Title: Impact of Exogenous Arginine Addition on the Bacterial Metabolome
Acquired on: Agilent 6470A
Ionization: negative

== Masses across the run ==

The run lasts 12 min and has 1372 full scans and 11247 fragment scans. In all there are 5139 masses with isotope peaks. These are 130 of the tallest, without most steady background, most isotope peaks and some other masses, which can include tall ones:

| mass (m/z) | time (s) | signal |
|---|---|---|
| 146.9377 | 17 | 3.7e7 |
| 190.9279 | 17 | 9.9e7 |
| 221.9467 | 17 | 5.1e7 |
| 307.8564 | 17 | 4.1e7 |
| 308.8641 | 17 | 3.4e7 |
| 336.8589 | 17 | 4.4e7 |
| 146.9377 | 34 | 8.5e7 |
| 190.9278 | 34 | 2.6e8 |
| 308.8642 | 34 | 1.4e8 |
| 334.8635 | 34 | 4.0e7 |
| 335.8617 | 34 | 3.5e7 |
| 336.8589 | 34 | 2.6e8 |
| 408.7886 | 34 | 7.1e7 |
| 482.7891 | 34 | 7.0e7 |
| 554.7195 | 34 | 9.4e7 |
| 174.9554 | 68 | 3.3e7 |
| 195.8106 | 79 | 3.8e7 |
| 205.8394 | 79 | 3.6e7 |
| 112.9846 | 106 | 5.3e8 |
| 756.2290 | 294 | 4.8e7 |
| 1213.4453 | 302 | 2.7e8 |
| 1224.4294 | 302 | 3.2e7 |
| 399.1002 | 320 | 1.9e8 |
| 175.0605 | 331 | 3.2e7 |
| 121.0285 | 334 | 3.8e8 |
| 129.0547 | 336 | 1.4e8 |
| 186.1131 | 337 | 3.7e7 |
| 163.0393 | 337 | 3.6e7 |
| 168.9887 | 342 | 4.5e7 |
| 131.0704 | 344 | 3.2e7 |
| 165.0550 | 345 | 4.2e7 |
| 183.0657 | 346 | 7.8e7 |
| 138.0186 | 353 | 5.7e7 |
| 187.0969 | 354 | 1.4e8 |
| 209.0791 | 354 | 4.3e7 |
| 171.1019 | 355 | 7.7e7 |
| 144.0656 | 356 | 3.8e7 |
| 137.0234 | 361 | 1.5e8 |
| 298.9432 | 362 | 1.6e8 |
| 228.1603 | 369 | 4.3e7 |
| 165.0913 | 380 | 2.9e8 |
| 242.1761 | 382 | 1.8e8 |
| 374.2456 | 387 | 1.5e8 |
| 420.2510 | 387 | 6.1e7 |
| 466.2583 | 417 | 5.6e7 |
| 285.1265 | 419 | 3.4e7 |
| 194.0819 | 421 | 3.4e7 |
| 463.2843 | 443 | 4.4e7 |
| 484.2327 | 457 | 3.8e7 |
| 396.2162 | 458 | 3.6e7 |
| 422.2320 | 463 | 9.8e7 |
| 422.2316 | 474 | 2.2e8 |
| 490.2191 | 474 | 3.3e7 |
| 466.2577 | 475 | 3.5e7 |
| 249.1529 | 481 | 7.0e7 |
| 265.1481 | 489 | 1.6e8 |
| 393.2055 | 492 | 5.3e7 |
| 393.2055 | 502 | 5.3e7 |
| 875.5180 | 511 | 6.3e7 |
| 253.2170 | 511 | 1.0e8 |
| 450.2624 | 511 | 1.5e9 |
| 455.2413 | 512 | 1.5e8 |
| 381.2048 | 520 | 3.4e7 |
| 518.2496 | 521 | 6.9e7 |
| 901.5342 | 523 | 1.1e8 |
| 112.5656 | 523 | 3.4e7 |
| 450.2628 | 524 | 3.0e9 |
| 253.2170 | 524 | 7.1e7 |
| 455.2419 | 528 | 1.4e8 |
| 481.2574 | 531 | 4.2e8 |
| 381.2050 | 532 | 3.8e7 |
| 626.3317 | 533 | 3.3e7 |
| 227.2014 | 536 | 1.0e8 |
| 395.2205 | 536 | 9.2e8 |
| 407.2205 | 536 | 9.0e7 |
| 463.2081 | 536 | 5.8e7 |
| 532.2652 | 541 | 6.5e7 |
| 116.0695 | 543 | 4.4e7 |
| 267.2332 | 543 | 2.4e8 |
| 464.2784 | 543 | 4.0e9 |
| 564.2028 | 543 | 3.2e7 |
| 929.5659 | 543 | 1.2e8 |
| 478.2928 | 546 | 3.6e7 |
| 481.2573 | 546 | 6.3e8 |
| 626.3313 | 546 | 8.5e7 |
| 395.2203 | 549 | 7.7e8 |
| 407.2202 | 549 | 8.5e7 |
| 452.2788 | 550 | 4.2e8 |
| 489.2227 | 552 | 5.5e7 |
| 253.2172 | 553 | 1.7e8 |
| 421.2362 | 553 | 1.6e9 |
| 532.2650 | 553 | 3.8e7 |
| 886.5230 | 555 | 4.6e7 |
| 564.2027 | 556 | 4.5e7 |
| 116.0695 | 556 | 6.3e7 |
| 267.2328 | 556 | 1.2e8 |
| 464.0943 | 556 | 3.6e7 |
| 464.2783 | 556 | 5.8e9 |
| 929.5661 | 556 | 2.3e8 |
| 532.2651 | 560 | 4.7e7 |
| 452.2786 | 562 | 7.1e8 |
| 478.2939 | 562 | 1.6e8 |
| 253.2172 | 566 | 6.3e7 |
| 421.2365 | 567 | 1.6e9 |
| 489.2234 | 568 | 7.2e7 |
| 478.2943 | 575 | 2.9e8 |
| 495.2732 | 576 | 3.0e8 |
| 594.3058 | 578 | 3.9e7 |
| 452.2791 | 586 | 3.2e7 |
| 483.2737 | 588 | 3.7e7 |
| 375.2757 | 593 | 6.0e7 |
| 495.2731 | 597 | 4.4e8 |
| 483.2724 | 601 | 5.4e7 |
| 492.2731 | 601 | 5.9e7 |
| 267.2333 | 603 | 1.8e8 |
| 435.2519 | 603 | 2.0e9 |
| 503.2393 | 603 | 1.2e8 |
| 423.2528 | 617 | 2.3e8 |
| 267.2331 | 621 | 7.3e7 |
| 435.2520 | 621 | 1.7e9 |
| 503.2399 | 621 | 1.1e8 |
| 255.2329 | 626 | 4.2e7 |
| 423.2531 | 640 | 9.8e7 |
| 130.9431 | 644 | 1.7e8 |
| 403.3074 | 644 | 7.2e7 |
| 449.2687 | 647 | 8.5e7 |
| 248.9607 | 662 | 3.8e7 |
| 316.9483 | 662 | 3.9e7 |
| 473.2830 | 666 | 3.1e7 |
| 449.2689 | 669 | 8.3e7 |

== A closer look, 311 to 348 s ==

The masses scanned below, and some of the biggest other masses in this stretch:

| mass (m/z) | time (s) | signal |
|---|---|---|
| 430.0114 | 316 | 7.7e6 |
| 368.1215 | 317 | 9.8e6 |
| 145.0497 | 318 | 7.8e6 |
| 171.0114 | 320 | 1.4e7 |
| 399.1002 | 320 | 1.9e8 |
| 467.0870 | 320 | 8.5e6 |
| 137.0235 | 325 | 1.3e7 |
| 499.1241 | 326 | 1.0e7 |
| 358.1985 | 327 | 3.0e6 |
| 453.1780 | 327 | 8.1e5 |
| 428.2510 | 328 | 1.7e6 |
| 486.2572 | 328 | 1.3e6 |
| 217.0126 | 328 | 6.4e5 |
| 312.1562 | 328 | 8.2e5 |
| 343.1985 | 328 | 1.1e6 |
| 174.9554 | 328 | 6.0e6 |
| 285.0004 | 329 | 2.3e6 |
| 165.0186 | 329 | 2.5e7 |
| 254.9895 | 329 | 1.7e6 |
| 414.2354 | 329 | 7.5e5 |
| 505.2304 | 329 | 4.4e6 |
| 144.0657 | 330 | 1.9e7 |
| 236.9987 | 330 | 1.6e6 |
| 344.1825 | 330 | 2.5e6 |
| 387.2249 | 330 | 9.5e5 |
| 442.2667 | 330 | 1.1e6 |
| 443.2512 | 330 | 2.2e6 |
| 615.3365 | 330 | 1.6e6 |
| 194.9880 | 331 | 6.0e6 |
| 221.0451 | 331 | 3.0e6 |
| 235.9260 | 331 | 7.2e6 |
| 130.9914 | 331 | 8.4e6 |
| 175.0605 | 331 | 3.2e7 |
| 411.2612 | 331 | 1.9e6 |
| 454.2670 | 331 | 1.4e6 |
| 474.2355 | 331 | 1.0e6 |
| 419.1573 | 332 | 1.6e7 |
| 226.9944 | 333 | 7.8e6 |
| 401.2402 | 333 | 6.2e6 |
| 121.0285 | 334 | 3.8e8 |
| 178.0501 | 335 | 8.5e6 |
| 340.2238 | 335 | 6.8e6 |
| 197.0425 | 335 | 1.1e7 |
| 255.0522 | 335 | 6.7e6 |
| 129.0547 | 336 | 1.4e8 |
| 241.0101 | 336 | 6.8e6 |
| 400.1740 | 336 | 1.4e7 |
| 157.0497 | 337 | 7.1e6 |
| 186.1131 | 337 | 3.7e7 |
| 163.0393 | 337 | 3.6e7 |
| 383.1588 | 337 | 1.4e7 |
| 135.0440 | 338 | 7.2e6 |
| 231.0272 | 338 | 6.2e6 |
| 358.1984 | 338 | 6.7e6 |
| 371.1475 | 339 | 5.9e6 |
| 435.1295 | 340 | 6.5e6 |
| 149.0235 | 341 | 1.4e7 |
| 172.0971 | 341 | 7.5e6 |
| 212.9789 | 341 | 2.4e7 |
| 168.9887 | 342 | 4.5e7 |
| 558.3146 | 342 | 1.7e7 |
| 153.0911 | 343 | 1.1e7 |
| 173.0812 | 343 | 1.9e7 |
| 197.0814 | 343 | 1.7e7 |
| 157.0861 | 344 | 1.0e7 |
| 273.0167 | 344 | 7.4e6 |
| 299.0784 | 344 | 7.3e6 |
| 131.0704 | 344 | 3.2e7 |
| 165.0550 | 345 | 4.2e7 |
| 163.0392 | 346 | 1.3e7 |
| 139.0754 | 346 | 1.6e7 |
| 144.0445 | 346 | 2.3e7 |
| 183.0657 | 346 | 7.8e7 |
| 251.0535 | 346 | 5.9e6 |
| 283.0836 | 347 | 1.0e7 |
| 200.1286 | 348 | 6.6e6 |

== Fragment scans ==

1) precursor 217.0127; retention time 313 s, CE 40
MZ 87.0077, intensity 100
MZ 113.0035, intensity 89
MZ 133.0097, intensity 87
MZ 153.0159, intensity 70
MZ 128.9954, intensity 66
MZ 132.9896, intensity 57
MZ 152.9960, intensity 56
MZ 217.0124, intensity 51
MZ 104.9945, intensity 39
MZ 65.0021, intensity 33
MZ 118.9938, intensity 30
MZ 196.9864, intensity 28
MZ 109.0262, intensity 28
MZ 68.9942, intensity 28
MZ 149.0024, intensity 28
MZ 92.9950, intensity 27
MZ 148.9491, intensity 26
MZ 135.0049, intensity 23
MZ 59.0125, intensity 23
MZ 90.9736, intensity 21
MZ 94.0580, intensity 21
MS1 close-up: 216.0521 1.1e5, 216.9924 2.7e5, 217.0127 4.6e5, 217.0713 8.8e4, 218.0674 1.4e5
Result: Best ion formula, uncertain: C6H5F4O4-. The spectrum may be mixed.
Assigned peaks:
  217.0124 C6H5F4O4- precursor
  153.0159 C5H4F3O2- (CHFO2 lost)
  152.9960 C5HF4O- (CH2O2 + H2O lost)
  135.0049 C5H2F3O- (CH3FO3 lost)
  133.0097 C5H3F2O2- (CH2F2O2 lost)
  132.9896 C5F3O-
  118.9938 C4HF2O2- (C2H4F2O2 lost)
  113.0035 C5H2FO2-
  109.0262 C4H4F3- (C2HFO4 lost)
  104.9945 C4F3- (C2H5FO4 lost)
  92.9950 C3F3- (C3H5FO4 lost)
  87.0077 C3H3O3- (C3H2F4O lost)
  65.0021 C4HO-
  59.0125 C2H3O2- (C4H2F4O2 lost)

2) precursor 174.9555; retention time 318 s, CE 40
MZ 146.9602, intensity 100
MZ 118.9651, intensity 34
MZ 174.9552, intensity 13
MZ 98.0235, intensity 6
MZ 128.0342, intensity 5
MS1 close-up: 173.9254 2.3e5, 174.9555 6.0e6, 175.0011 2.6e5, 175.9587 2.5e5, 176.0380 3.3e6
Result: Mass differences fit CO to 146.9602. No confident formula. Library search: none.

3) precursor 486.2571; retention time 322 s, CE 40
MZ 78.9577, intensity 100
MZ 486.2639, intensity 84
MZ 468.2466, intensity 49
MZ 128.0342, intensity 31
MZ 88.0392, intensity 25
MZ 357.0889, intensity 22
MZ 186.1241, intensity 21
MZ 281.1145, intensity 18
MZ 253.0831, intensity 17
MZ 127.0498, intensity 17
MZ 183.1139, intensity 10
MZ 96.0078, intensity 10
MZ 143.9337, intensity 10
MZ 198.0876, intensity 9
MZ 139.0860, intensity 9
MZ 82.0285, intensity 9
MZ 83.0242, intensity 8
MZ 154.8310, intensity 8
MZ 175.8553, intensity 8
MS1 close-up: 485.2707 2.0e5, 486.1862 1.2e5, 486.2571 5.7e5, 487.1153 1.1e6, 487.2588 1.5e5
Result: No confident formula. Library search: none.

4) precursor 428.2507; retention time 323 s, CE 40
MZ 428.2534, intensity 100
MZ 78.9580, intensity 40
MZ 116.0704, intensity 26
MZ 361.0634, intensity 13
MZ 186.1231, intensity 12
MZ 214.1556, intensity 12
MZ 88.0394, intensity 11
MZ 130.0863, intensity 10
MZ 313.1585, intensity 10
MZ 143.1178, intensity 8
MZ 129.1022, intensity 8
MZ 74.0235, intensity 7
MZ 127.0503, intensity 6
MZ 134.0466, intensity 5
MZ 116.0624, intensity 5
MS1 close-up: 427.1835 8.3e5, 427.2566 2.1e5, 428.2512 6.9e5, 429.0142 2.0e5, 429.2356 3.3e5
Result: No confident formula. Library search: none.

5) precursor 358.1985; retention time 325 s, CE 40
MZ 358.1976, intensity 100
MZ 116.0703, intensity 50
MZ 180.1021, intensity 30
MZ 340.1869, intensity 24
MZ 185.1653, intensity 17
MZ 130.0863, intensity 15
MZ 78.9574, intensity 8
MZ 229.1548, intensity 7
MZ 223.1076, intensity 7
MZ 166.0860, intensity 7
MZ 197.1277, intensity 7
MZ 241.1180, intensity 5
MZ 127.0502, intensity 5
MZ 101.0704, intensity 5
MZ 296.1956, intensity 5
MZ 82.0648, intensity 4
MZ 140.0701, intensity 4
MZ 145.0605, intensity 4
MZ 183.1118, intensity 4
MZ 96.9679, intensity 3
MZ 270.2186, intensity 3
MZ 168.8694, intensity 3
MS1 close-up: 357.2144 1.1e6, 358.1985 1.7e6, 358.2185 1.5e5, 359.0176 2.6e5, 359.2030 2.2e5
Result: Likely formula C16H29N3O6 ([M-H]-, ion C16H28N3O6-).
Assigned peaks:
  358.1976 C16H28N3O6- precursor
  340.1869 C16H26N3O5- (H2O lost)
  296.1956 C15H26N3O3- (CH2O3 lost)
  241.1180 C11H17N2O4- (C5H11NO2 lost)
  229.1548 C11H21N2O3- (C5H7NO3 lost)
  223.1076 C11H15N2O3- (C5H13NO3 lost)
  197.1277 C10H17N2O2- (C6H11NO4 lost)
  185.1653 C10H21N2O- (C6H7NO5 lost)
  183.1118 C9H15N2O2- (C7H13NO4 lost)
  180.1021 C10H14NO2- (C6H14N2O4 lost)
  166.0860 C9H12NO2- (C7H16N2O4 lost)
  145.0605 C5H9N2O3-
  140.0701 C7H10NO2-
  130.0863 C6H12NO2-
  127.0502 C5H7N2O2-
  116.0703 C5H10NO2-
  82.0648 C5H8N-
Chance of each structure for C16H29N3O6 [M-H]-:
  Glu-Leu-Val, CC(C)CC(NC(=O)C(N)CCC(=O)O)C(=O)NC(C(=O)O)C(C)C, p=19%
  Glu-Ile-Val, CCC(C)C(NC(=O)C(N)CCC(=O)O)C(=O)NC(C(=O)O)C(C)C, p=10%
  none of these, p=71%

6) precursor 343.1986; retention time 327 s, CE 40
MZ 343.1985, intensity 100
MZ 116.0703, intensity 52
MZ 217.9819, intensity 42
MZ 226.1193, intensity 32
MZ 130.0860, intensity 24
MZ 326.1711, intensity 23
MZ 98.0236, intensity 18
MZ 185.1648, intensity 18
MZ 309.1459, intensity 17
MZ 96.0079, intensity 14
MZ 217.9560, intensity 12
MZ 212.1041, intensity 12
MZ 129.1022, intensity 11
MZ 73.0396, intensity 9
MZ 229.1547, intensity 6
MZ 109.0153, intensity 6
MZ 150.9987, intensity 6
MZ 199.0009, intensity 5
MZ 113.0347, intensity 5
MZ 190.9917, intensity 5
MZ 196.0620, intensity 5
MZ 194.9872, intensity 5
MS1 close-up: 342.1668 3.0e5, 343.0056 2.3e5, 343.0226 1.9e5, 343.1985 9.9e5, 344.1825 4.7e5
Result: Likely formula C15H28N4O5 ([M-H]-, ion C15H27N4O5-).
Assigned peaks:
  343.1985 C15H27N4O5- precursor
  326.1711 C15H24N3O5- (NH3 lost)
  229.1547 C11H21N2O3- (C4H6N2O2 lost)
  226.1193 C10H16N3O3- (C5H11NO2 lost)
  185.1648 C10H21N2O- (C5H6N2O4 lost)
  130.0860 C6H12NO2-
  129.1022 C6H13N2O-
  116.0703 C5H10NO2-
  113.0347 C4H5N2O2-
  98.0236 C4H4NO2-
  96.0079 C4H2NO2-
  73.0396 C2H5N2O-

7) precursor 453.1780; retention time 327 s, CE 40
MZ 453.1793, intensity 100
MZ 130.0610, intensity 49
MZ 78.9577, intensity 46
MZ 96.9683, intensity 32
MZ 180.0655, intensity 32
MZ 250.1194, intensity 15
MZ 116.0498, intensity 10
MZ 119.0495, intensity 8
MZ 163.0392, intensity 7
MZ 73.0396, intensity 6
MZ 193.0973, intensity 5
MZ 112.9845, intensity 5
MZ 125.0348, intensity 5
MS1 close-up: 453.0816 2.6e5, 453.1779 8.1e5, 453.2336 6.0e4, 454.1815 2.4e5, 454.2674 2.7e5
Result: No confident formula. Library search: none.

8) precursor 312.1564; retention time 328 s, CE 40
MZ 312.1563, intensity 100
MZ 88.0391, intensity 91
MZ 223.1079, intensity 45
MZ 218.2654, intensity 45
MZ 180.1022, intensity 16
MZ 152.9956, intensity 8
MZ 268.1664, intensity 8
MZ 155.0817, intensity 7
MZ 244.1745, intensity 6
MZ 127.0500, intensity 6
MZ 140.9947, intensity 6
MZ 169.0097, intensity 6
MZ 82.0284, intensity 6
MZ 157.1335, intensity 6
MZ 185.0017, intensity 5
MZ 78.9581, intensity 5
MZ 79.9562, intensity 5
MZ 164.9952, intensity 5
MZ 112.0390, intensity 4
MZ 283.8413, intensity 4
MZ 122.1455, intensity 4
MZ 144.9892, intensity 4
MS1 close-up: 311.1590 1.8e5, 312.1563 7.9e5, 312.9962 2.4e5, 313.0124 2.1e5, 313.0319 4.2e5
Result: Ion formula C14H22N3O5-; adduct and structure open.
Assigned peaks:
  312.1563 C14H22N3O5- precursor
  268.1664 C13H22N3O3- (CO2 lost)
  223.1079 C11H15N2O3- (C3H7NO2 lost)
  180.1022 C10H14NO2- (C4H8N2O3 lost)
  157.1335 C8H17N2O- (C6H5NO4 lost)
  155.0817 C7H11N2O2- (C7H11NO3 lost)
  127.0500 C5H7N2O2- (C9H15NO3 lost)
  112.0390 C5H6NO2-
  88.0391 C3H6NO2-
  82.0284 C4H4NO-

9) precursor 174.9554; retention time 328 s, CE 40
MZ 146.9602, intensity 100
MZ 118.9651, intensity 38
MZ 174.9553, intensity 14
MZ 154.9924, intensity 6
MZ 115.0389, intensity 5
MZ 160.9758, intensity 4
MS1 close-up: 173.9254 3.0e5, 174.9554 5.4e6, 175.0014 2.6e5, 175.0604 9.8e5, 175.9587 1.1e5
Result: Mass differences fit CO to 146.9602. No confident formula. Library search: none.

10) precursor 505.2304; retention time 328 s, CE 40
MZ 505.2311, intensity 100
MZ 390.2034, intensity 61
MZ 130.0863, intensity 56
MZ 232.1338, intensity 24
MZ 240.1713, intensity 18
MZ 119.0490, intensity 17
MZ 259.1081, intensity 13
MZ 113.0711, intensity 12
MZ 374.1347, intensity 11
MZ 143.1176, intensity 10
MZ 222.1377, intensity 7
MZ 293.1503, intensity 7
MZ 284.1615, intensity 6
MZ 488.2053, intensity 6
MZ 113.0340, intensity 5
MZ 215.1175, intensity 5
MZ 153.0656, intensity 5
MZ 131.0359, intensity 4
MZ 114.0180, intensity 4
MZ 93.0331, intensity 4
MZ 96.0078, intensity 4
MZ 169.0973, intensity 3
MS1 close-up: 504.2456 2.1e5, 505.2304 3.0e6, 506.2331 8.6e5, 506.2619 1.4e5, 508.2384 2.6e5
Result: Candidate ion formulas, none certain: C24H33N4O8- 0.60. Top candidate: [M-H]- of C24H34N4O8. If C24H33N4O8-: fragment formulas: 293.1503 C15H21N2O4-, 259.1081 C14H15N2O3-, 232.1338 C14H18NO2-, 215.1175 C13H15N2O-, 169.0973 C8H13N2O2-, 153.0656 C7H9N2O2-, 143.1176 C7H15N2O-, 130.0863 C6H12NO2-, 119.0490 C8H7O-, 113.0711 C5H9N2O-, 113.0340 C4H5N2O2-, 96.0078 C4H2NO2-. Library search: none.

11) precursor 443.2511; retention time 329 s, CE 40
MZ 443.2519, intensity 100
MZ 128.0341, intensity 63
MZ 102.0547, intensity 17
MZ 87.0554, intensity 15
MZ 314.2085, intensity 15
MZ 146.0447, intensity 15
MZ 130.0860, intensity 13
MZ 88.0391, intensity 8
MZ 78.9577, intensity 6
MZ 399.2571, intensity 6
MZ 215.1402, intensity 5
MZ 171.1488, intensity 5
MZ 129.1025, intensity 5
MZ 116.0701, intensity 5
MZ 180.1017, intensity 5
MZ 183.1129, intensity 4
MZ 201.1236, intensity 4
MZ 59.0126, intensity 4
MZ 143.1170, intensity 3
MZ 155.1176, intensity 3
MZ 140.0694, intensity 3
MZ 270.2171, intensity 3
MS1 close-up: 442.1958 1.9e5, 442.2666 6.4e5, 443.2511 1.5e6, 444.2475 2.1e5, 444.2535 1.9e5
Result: Mass differences fit C5H7NO3 to 314.2085. No confident formula. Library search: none.

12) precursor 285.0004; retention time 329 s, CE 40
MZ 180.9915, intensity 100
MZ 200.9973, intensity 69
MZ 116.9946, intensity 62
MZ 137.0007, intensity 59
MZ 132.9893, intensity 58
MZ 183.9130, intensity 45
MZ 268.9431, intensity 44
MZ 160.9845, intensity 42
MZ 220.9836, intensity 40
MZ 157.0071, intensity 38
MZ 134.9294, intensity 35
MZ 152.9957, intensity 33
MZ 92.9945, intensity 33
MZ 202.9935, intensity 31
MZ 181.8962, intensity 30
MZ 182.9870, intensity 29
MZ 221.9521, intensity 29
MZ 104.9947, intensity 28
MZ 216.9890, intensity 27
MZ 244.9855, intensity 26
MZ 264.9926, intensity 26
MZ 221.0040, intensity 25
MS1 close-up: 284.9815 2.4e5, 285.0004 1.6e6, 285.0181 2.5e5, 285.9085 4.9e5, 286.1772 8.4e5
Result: Ion formula C7H4F7O4-; adduct and structure open. A better scan would help confirm this.
Assigned peaks:
  264.9926 C7H3F6O4- (HF lost)
  221.0040 C6H3F6O2- (CHFO2 lost)
  220.9836 C6F7O- (CH2O2 + H2O lost)
  157.0071 C5H2F5- (C2H2F2O4 lost)
  132.9893 C5F3O-
  116.9946 C5F3-
  104.9947 C4F3- (C3H4F4O4 lost)
  92.9945 C3F3- (C4H4F4O4 lost)

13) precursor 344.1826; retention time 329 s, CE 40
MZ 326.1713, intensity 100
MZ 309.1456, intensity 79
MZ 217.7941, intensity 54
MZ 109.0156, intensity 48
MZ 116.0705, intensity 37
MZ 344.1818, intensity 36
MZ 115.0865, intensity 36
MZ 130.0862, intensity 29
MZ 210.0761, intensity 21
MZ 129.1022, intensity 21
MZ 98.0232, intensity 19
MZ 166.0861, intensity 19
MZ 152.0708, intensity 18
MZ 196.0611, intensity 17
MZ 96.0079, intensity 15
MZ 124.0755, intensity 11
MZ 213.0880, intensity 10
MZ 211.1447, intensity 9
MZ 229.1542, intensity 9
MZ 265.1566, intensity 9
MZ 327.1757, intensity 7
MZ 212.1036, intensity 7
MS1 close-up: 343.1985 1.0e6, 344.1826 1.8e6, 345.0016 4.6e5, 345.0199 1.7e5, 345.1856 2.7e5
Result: Likely formula C15H27N3O6 ([M-H]-, ion C15H26N3O6-).
Assigned peaks:
  344.1818 C15H26N3O6- precursor
  326.1713 C15H24N3O5- (H2O lost)
  229.1542 C11H21N2O3- (C4H5NO3 lost)
  213.0880 C9H13N2O4- (C6H13NO2 lost)
  212.1036 C9H14N3O3- (C6H12O3 lost)
  211.1447 C11H19N2O2- (C4H7NO4 lost)
  210.0761 C10H12NO4- (C5H14N2O2 lost)
  196.0611 C9H10NO4- (C6H16N2O2 lost)
  166.0861 C9H12NO2- (C6H14N2O4 lost)
  152.0708 C8H10NO2- (C7H16N2O4 lost)
  130.0862 C6H12NO2-
  129.1022 C6H13N2O-
  124.0755 C7H10NO-
  116.0705 C5H10NO2-
  115.0865 C5H11N2O-
  109.0156 C5H3NO2-•
  98.0232 C4H4NO2-
  96.0079 C4H2NO2-

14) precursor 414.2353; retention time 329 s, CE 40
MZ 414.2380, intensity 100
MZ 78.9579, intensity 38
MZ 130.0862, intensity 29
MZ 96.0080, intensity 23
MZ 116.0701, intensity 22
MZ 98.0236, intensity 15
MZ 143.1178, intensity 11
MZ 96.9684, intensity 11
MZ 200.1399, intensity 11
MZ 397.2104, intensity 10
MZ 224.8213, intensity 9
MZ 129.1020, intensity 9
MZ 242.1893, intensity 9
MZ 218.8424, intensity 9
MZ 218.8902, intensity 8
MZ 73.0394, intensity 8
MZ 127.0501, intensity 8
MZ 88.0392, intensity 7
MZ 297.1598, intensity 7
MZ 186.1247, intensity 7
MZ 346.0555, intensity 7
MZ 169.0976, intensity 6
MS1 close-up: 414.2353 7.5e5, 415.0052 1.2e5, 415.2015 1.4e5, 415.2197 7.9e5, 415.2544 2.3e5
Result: No confident formula. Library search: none.

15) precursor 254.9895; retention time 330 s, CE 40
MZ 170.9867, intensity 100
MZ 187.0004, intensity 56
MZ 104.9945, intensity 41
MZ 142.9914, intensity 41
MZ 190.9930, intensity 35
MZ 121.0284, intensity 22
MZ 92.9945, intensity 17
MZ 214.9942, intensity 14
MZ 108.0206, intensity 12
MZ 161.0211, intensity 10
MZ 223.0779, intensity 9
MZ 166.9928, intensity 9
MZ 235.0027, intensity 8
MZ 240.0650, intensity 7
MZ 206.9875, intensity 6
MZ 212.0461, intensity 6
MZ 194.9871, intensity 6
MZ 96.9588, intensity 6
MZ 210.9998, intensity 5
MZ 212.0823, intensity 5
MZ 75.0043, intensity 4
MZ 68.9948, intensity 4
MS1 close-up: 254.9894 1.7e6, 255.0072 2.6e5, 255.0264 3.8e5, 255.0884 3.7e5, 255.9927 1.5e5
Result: Best ion formula, uncertain: C6H2F7O3-.
Assigned peaks:
  210.9998 C5H2F7O- (CO2 lost)
  206.9875 C5HF6O2- (CHFO lost)
  194.9871 C4HF6O2- (C2HFO lost)
  190.9930 C5HF6O- (CHFO2 lost)
  166.9928 C3HF6O- (C3HFO2 lost)
  142.9914 C4F5- (C2H2F2O3 lost)
  104.9945 C4F3- (C2H2F4O3 lost)
  92.9945 C3F3- (C3H2F4O3 lost)
  75.0043 C3HF2- (C3HF5O3 lost)
  68.9948 CF3- (C5H2F4O3 lost)

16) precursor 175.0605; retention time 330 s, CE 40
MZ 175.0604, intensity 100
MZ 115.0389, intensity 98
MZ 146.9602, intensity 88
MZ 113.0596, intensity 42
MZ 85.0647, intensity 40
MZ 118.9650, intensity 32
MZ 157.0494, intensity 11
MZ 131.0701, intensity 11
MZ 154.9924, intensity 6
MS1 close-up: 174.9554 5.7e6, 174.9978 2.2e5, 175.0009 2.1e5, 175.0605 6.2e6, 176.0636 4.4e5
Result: Ion formula C7H11O5-; adduct and structure open.
Assigned peaks:
  175.0604 C7H11O5- precursor
  157.0494 C7H9O4- (H2O lost)
  131.0701 C6H11O3- (CO2 lost)
  115.0389 C5H7O3- (C2H4O2 lost)
  113.0596 C6H9O2- (CH2O3 lost)
  85.0647 C5H9O- (C2H2O4 lost)

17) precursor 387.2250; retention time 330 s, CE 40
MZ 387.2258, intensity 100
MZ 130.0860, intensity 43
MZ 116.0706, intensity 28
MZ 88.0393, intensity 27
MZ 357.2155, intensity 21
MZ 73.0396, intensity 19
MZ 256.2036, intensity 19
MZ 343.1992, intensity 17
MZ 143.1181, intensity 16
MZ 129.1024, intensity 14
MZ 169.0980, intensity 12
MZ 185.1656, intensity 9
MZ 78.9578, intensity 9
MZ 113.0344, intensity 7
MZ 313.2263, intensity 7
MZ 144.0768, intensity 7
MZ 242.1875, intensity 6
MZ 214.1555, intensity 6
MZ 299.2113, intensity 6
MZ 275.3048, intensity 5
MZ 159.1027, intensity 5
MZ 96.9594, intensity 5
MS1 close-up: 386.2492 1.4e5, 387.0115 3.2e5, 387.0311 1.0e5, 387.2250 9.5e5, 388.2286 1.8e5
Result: Candidate ion formulas, none certain: C17H31N4O6- 0.31. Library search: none.

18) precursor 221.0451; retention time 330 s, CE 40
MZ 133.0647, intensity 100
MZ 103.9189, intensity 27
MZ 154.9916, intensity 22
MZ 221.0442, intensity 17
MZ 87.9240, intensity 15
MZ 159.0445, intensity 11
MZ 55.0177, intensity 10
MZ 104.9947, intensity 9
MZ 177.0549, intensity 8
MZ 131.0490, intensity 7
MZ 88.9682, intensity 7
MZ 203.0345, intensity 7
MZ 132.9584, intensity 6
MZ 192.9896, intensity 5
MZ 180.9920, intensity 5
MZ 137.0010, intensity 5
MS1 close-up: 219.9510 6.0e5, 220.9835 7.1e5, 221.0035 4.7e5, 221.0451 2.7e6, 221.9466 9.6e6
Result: Likely formula C11H10O5 ([M-H]-, ion C11H9O5-).
Assigned peaks:
  221.0442 C11H9O5- precursor
  203.0345 C11H7O4- (H2O lost)
  177.0549 C10H9O3- (CO2 lost)
  159.0445 C10H7O2- (CH2O3 lost)
  133.0647 C9H9O- (C2O4 lost)
  131.0490 C9H7O- (C2H2O4 lost)
  55.0177 C3H3O- (C8H6O4 lost)
Chance of each structure for C11H10O5 [M-H]-:
  2-Succinylbenzoate, O=C(O)CCC(=O)c1ccccc1C(=O)O, p=10%
  none of these, p=90%

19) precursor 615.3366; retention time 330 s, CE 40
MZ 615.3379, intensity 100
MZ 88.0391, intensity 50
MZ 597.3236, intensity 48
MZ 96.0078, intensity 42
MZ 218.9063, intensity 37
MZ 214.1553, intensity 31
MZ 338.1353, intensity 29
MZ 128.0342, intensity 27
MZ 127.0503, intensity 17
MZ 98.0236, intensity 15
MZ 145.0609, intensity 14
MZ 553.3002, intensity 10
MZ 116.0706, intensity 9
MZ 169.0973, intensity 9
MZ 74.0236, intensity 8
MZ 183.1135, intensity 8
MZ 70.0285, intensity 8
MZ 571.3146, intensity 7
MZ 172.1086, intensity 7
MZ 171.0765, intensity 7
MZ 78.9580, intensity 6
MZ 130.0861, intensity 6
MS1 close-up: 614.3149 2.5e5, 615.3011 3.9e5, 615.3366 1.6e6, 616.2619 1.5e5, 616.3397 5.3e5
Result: Mass differences fit H2O to 597.3236. No confident formula. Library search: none.

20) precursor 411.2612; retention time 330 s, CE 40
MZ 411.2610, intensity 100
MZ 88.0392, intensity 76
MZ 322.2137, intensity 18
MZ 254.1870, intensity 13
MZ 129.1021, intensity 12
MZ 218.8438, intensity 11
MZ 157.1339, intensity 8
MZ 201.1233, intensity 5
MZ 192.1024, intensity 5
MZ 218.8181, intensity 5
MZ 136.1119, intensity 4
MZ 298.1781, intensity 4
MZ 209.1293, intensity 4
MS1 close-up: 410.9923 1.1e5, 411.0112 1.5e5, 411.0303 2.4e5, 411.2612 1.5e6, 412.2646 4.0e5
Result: Ion formula C20H35N4O5-; adduct and structure open.
Assigned peaks:
  411.2610 C20H35N4O5- precursor
  209.1293 C11H17N2O2-
  201.1233 C9H17N2O3-
  192.1024 C11H14NO2-
  157.1339 C8H17N2O-
  136.1119 C9H14N-
  129.1021 C6H13N2O-
  88.0392 C3H6NO2-

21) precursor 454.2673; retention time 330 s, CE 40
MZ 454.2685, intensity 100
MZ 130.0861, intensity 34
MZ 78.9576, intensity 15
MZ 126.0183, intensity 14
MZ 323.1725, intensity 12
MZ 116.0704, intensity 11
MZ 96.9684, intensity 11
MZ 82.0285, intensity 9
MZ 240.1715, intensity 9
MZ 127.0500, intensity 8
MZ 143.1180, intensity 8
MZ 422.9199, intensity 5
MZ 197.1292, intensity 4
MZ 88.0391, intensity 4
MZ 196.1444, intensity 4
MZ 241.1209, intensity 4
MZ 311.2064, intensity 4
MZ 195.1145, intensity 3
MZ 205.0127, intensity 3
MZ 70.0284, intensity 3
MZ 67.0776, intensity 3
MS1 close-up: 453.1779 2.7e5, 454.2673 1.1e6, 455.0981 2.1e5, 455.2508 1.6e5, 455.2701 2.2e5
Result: Candidate ion formulas, none certain: C19H41N3O7P- 0.51. Top candidate: [M-H]- of C19H42N3O7P. If C19H41N3O7P-: fragments: 323.1725 C13H28N2O5P-, 196.1444 C10H18N3O-, 195.1145 C8H20O3P-, 143.1180 C7H15N2O-, 130.0861 C6H12NO2-, 127.0500 C5H7N2O2-, 126.0183 C5H4NO3-, 116.0704 C5H10NO2-, 96.9684 H2O4P-, 88.0391 C3H6NO2-, 82.0285 C4H4NO-, 78.9576 O3P-, 70.0284 C3H4NO-. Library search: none.

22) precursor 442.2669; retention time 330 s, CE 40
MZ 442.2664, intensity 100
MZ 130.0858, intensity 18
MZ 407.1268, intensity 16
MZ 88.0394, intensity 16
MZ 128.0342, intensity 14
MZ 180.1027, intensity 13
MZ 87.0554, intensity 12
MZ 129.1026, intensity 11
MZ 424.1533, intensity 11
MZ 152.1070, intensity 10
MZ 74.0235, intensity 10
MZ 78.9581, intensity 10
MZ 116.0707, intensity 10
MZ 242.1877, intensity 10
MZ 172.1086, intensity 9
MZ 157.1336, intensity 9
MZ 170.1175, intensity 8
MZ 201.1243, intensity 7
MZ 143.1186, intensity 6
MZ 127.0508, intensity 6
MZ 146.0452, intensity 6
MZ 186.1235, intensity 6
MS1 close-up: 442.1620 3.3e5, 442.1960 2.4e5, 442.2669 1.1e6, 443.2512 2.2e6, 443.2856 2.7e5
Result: Best ion formula, uncertain: C20H36N5O6-. This ion alone may not settle the call.
Assigned peaks:
  442.2664 C20H36N5O6- precursor
  201.1243 C9H17N2O3-
  186.1235 C8H16N3O2-
  180.1027 C10H14NO2-
  172.1086 C7H14N3O2-
  170.1175 C9H16NO2-
  157.1336 C8H17N2O-
  152.1070 C9H14NO-
  146.0452 C5H8NO4-
  143.1186 C7H15N2O-
  130.0858 C6H12NO2-
  129.1026 C6H13N2O-
  128.0342 C5H6NO3-
  127.0508 C5H7N2O2-
  116.0707 C5H10NO2-
  88.0394 C3H6NO2-
  87.0554 C3H7N2O-
  74.0235 C2H4NO2-

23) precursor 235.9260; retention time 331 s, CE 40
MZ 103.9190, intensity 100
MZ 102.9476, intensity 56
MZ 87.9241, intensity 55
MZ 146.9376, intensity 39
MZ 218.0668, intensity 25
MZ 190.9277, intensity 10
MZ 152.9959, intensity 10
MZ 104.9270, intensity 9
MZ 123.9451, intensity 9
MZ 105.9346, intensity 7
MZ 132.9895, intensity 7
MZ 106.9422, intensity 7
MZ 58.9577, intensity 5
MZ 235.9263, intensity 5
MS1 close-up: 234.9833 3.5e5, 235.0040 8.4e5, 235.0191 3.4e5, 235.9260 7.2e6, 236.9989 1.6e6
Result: Reads as inorganic or metal-containing ion.

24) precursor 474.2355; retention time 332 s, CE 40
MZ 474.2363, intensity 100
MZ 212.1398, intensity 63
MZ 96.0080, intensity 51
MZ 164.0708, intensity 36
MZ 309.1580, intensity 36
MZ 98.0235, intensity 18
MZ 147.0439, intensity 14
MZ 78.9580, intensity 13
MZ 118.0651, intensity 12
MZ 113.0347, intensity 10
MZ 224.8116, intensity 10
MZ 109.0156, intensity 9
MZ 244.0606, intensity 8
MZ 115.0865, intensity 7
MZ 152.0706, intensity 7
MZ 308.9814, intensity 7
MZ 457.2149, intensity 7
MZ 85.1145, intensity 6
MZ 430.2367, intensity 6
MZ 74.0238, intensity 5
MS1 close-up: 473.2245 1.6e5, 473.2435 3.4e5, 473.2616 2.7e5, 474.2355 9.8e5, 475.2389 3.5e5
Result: No confident formula. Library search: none.

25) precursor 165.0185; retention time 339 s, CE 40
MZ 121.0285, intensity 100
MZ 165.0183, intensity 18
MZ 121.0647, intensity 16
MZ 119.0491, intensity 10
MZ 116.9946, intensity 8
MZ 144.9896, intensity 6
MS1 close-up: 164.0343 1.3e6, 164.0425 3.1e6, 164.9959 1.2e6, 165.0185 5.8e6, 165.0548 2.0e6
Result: Likely formula C8H6O4 ([M-H]-, ion C8H5O4-).
Assigned peaks:
  165.0183 C8H5O4- precursor
  121.0285 C7H5O2- (CO2 lost)
Chance of each structure for C8H6O4 [M-H]-:
  Terephthalic acid, O=C(O)c1ccc(C(=O)O)cc1, p=27%
  none of these, p=73%

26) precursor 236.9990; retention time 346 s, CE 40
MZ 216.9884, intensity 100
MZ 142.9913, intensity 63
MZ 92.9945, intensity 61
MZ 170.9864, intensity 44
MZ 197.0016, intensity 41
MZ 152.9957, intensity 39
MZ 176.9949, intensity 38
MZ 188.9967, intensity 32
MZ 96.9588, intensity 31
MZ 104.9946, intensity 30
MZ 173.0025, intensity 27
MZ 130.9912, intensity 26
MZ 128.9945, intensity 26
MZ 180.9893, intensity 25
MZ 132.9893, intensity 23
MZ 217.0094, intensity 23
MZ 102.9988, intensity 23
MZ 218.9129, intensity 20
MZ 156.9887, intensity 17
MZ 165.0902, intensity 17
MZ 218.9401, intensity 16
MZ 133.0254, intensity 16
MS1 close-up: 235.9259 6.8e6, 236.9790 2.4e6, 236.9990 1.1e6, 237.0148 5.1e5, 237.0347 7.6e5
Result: Best ion formula, uncertain: C6H3F6O3-. The spectrum may be mixed.

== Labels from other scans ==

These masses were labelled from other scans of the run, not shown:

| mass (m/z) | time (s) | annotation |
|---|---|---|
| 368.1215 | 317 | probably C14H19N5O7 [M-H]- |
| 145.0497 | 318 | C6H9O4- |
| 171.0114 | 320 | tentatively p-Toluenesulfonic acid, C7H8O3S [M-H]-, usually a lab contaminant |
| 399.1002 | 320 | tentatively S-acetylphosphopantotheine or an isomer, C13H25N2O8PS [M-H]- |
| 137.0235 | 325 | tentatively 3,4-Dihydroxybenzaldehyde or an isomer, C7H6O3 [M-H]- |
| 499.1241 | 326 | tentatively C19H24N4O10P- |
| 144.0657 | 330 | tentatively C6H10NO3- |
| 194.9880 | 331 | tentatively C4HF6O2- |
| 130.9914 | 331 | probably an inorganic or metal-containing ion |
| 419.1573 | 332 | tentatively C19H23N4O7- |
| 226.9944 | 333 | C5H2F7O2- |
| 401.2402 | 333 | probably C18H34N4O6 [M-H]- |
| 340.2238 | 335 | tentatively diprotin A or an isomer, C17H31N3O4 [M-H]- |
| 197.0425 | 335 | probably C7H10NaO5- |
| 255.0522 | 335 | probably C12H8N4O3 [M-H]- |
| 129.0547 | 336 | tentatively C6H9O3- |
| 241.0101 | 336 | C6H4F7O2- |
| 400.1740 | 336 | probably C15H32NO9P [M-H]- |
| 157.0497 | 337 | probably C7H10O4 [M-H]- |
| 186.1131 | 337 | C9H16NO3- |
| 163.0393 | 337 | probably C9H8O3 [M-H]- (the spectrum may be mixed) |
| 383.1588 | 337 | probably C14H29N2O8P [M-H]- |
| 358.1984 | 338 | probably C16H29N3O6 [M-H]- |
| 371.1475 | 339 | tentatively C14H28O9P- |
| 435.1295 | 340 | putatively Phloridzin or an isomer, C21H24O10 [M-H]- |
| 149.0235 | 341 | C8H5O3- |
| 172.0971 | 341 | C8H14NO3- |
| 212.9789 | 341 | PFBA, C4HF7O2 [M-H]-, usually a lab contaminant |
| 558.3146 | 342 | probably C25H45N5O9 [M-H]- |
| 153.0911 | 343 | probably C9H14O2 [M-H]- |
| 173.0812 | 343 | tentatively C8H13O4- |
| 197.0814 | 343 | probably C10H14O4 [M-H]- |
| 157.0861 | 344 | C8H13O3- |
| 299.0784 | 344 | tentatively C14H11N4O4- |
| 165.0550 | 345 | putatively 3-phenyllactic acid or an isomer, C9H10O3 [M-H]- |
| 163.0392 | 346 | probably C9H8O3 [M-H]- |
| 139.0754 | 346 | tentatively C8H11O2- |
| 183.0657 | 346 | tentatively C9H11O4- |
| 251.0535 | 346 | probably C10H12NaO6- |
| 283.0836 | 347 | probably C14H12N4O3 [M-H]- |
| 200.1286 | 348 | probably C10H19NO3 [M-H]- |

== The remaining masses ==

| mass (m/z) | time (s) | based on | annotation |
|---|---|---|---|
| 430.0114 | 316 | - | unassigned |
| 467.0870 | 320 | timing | probably [M-H+HCOONa]- of the molecule that gives 399.1002 (tentatively S-acetylphosphopantotheine or an isomer) |
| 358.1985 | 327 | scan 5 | probably C16H29N3O6 [M-H]- |
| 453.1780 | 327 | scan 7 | unassigned |
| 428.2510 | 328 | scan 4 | unassigned |
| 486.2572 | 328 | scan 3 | unassigned |
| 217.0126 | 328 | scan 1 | tentatively C6H5F4O4- (the spectrum may be mixed) |
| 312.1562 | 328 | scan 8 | C14H22N3O5- |
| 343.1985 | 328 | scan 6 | probably C15H28N4O5 [M-H]- |
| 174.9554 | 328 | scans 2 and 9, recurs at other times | unassigned (perhaps background, or a peak's tail) |
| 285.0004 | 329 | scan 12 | probably C7H4F7O4- |
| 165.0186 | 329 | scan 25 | probably C8H6O4 [M-H]- |
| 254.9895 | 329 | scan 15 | tentatively C6H2F7O3- |
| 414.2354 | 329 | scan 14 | unassigned |
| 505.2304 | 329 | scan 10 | unassigned |
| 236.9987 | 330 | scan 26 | tentatively C6H3F6O3- (the spectrum may be mixed) |
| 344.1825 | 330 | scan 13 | probably C15H27N3O6 [M-H]- |
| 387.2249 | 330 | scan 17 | unassigned |
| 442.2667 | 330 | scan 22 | tentatively C20H36N5O6- |
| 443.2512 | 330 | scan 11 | unassigned |
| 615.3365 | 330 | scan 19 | unassigned |
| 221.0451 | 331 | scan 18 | probably C11H10O5 [M-H]- |
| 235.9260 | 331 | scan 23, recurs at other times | probably an inorganic or metal-containing ion (perhaps background, or a peak's tail) |
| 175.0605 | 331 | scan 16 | C7H11O5- |
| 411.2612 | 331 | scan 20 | C20H35N4O5- |
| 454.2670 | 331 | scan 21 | unassigned |
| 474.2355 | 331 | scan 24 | unassigned |
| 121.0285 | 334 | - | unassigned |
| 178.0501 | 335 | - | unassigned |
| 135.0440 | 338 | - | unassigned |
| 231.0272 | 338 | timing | probably [M-H+HCOONa]- of the molecule that gives 163.0393 (C9H8O3) |
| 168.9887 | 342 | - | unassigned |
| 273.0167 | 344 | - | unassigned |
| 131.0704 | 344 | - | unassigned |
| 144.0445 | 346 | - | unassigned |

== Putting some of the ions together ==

- At 320 s, 2 masses probably come from one molecule, tentatively S-acetylphosphopantotheine or an isomer (C13H25N2O8PS): 399.1002 [M-H]- and 467.0870 [M-H+HCOONa]-.
- At 337 s, 2 masses probably come from one molecule, C9H8O3: 163.0393 [M-H]- and 231.0272 [M-H+HCOONa]-.